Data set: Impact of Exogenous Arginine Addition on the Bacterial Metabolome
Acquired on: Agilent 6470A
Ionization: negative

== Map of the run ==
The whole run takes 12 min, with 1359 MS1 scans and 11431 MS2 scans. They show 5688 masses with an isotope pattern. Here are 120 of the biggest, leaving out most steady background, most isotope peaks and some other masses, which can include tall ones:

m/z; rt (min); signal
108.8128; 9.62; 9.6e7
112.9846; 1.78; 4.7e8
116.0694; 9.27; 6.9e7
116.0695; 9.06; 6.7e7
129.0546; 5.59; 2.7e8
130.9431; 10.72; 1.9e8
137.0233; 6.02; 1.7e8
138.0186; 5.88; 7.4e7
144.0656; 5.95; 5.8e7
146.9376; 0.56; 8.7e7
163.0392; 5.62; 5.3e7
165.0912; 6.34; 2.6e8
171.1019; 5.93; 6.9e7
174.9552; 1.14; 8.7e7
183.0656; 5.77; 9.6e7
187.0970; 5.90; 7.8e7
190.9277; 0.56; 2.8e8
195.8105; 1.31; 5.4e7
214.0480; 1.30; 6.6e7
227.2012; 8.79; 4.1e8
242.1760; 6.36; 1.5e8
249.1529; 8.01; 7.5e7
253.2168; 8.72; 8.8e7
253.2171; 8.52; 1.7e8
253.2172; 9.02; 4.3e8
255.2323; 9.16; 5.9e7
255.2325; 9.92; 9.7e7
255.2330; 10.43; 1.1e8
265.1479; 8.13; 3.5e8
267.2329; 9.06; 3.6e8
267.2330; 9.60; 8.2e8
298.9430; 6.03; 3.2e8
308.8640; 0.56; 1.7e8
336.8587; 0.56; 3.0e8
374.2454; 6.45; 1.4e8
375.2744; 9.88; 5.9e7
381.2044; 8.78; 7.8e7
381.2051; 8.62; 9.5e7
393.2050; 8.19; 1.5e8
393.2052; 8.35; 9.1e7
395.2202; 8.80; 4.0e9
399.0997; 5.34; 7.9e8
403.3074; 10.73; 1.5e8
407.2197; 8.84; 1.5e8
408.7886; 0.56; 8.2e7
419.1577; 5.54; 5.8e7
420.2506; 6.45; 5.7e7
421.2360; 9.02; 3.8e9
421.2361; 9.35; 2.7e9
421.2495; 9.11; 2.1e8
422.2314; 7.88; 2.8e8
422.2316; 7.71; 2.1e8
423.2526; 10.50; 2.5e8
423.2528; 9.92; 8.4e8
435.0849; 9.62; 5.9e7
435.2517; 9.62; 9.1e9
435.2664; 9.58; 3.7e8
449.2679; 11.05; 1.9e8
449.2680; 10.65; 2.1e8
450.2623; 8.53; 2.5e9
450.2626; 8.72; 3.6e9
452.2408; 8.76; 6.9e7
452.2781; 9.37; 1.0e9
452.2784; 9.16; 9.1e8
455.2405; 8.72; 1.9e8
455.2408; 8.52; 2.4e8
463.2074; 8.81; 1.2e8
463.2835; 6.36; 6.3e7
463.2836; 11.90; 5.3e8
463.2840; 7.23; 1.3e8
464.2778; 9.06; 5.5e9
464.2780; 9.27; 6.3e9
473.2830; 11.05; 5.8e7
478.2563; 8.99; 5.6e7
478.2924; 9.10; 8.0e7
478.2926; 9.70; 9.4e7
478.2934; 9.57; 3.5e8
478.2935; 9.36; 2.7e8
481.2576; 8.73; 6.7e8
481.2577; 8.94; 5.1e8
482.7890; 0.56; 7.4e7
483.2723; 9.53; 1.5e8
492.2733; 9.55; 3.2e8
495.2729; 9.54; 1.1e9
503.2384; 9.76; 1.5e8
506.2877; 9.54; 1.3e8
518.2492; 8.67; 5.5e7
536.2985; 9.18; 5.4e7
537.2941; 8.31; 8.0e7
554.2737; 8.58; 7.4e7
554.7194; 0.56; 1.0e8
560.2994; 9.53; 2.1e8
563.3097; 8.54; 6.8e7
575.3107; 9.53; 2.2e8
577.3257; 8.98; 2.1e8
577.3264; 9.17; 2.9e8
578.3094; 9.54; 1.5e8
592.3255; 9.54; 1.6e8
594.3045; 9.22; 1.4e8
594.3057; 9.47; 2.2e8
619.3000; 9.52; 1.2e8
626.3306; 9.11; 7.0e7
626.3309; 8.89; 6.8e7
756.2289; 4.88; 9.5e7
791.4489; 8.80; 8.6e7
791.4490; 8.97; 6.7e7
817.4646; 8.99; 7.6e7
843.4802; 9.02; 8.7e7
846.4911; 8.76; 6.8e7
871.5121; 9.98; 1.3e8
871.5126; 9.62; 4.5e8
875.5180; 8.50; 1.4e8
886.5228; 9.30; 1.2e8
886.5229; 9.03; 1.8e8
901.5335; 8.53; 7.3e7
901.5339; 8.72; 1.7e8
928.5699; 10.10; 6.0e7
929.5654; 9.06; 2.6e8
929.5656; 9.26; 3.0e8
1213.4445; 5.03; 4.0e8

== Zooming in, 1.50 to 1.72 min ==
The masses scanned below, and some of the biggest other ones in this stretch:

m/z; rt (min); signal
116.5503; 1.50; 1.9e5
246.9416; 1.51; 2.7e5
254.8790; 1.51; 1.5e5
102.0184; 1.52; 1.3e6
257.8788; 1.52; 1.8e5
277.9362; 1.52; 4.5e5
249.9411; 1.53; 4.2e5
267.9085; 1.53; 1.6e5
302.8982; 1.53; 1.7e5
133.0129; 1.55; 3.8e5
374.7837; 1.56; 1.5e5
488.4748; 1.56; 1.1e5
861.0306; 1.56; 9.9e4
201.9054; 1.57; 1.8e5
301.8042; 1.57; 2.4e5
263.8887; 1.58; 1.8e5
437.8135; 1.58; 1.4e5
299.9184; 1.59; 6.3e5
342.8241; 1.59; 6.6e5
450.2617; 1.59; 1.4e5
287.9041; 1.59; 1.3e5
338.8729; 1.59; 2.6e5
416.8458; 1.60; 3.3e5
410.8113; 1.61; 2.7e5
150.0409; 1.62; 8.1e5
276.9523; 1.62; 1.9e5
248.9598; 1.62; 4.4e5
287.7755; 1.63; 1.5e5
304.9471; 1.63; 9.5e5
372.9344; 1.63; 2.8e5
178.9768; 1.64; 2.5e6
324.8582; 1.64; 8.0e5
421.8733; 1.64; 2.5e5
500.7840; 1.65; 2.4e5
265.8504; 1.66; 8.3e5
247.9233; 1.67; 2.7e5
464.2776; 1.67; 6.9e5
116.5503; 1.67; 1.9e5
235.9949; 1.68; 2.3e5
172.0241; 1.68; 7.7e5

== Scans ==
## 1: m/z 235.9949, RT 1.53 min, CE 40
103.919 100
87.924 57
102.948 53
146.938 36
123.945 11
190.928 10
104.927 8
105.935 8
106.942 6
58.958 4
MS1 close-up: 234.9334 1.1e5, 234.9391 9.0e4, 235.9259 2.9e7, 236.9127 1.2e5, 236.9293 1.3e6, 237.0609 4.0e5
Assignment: Likely inorganic or metal-containing ion. (p = 0.80) The spectrum may be mixed.

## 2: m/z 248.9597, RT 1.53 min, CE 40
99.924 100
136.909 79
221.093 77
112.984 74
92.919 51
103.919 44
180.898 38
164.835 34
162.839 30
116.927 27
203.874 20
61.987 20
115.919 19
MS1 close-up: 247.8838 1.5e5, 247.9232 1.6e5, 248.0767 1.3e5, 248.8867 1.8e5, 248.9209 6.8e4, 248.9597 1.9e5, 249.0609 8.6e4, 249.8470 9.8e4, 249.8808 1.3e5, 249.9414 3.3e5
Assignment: Likely inorganic or metal-containing ion. (p = 0.65) The spectrum may be mixed.

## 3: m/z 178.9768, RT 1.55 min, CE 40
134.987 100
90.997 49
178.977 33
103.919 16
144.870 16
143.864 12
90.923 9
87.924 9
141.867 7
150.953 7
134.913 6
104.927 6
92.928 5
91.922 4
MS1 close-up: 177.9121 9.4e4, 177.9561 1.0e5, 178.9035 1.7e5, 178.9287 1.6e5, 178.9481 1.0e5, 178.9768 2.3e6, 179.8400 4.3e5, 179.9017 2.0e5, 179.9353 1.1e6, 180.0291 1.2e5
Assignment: Likely inorganic or metal-containing ion. (p = 0.80)

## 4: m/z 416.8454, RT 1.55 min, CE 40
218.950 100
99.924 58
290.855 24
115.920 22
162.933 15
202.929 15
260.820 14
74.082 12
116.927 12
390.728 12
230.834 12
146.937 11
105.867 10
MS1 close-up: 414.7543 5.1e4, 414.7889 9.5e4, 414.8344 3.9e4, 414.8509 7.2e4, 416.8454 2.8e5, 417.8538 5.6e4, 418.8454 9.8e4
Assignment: Likely inorganic or metal-containing ion. (p = 0.65)

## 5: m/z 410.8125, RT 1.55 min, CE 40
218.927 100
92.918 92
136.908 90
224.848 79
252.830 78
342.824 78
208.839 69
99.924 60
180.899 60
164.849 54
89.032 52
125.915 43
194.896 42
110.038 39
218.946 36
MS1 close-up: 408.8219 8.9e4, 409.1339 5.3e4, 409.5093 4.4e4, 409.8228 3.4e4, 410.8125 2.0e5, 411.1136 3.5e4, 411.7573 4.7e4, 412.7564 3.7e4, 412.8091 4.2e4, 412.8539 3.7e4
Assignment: Likely inorganic or metal-containing ion. (p = 0.65)

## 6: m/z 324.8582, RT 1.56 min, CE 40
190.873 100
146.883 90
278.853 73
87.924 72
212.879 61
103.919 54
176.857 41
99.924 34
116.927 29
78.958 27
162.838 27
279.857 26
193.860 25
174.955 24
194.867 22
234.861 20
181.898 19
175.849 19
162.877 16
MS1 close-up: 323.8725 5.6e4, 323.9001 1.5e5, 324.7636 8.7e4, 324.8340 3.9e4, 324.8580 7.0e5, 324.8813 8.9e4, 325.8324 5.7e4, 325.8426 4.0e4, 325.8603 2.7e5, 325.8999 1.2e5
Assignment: Likely inorganic or metal-containing ion. (p = 0.80)

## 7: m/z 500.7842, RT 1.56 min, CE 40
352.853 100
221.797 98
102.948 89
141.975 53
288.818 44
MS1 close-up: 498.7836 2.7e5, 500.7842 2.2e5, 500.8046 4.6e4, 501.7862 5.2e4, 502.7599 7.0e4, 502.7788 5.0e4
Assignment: Likely inorganic or metal-containing ion. (p = 0.65)

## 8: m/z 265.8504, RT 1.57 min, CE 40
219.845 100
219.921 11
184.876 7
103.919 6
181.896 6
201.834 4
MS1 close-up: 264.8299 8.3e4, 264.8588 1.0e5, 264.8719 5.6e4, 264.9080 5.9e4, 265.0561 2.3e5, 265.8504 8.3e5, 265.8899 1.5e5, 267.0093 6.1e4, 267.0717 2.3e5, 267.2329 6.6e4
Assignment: Likely inorganic or metal-containing ion. (p = 0.80)

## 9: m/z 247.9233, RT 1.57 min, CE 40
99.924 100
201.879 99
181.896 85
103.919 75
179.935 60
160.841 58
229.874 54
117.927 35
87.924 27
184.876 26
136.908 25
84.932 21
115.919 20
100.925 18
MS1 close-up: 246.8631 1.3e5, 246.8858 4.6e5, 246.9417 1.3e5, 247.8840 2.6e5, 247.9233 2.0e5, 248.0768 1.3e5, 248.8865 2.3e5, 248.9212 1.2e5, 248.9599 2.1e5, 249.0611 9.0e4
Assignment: Likely inorganic or metal-containing ion. (p = 0.80) The spectrum may be mixed.

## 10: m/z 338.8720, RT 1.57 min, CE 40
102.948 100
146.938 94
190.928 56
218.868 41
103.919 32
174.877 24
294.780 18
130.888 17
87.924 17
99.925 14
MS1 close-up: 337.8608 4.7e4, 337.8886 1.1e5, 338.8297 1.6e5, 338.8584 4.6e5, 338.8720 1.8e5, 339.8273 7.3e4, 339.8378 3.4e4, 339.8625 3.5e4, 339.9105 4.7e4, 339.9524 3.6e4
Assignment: Likely inorganic or metal-containing ion. (p = 0.80) The spectrum may be mixed.

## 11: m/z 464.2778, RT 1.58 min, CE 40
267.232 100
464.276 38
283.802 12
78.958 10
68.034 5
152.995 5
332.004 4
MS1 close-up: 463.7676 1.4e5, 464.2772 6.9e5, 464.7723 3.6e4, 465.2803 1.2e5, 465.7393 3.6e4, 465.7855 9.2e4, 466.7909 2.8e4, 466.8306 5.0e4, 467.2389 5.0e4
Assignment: Assigned product ions: 267.232 C17H31O2-, 152.995 C3H6O5P-, 78.958 O3P-. Ion C22H43NO7P-, likely [M-H]- of C22H44NO7P; structure open. (p = 0.97) Likely class: Glycerophospholipids.

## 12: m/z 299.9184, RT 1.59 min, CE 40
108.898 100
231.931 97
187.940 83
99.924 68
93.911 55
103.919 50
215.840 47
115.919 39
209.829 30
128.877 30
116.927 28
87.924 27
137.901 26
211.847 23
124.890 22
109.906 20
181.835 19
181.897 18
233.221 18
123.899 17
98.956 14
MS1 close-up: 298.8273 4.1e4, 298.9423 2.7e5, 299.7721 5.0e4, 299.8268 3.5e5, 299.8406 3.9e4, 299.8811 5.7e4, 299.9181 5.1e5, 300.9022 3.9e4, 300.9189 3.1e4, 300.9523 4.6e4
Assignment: Likely inorganic or metal-containing ion. (p = 0.80)

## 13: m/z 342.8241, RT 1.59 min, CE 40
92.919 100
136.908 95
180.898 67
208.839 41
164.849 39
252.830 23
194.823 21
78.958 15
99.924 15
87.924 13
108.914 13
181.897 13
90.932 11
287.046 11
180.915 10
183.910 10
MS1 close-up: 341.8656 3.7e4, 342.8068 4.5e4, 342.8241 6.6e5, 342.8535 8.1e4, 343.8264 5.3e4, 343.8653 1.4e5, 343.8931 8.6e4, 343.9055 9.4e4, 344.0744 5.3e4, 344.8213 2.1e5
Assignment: Likely inorganic or metal-containing ion. (p = 0.80)

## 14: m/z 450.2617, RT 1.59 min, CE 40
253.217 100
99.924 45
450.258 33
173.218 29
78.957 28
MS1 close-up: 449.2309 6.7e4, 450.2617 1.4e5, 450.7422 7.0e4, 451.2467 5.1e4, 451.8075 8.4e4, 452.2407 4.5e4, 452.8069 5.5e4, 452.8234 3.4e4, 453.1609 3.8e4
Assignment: Ion C21H41NO7P-, likely [M-H]- of C21H42NO7P; structure open.

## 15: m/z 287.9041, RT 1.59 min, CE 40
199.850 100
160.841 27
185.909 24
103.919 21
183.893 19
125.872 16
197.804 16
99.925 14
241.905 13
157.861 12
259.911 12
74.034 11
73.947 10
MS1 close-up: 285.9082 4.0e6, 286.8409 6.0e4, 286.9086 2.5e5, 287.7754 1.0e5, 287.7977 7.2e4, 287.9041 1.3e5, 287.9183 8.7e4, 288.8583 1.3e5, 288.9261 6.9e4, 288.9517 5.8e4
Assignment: Likely inorganic or metal-containing ion. (p = 0.80) The spectrum may be mixed.

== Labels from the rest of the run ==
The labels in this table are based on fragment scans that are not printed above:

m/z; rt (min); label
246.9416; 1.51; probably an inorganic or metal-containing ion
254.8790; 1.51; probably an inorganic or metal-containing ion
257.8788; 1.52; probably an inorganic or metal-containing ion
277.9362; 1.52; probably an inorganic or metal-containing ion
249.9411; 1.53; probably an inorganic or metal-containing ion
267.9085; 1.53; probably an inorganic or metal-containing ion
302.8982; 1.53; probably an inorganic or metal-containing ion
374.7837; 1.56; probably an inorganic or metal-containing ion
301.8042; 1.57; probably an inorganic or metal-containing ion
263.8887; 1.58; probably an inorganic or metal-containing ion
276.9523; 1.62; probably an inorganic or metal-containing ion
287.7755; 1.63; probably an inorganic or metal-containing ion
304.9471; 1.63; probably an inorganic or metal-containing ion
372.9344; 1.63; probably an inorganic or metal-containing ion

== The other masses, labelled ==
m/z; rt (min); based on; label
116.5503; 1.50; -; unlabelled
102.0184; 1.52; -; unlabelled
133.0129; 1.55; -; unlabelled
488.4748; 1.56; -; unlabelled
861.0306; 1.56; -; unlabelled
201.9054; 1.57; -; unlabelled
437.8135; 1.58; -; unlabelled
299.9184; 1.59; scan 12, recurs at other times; probably an inorganic or metal-containing ion (perhaps background, or a peak's tail)
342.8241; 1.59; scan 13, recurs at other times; probably an inorganic or metal-containing ion (perhaps background, or a peak's tail)
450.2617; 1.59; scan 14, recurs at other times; probably C21H42NO7P [M-H]- (perhaps background, or a peak's tail)
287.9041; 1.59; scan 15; probably an inorganic or metal-containing ion
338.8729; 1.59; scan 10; probably an inorganic or metal-containing ion
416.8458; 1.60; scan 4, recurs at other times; probably an inorganic or metal-containing ion (perhaps background, or a peak's tail)
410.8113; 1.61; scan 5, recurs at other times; probably an inorganic or metal-containing ion (perhaps background, or a peak's tail)
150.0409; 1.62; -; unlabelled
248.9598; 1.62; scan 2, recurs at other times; probably an inorganic or metal-containing ion (perhaps background, or a peak's tail)
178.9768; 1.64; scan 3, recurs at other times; probably an inorganic or metal-containing ion (perhaps background, or a peak's tail)
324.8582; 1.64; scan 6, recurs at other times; probably an inorganic or metal-containing ion (perhaps background, or a peak's tail)
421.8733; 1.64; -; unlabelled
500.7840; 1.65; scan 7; probably an inorganic or metal-containing ion
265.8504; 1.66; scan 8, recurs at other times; probably an inorganic or metal-containing ion (perhaps background, or a peak's tail)
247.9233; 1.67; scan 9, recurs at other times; probably an inorganic or metal-containing ion (perhaps background, or a peak's tail)
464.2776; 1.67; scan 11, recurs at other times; probably C22H44NO7P [M-H]- (perhaps background, or a peak's tail)
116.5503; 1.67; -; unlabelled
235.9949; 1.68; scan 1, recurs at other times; probably an inorganic or metal-containing ion (perhaps background, or a peak's tail)
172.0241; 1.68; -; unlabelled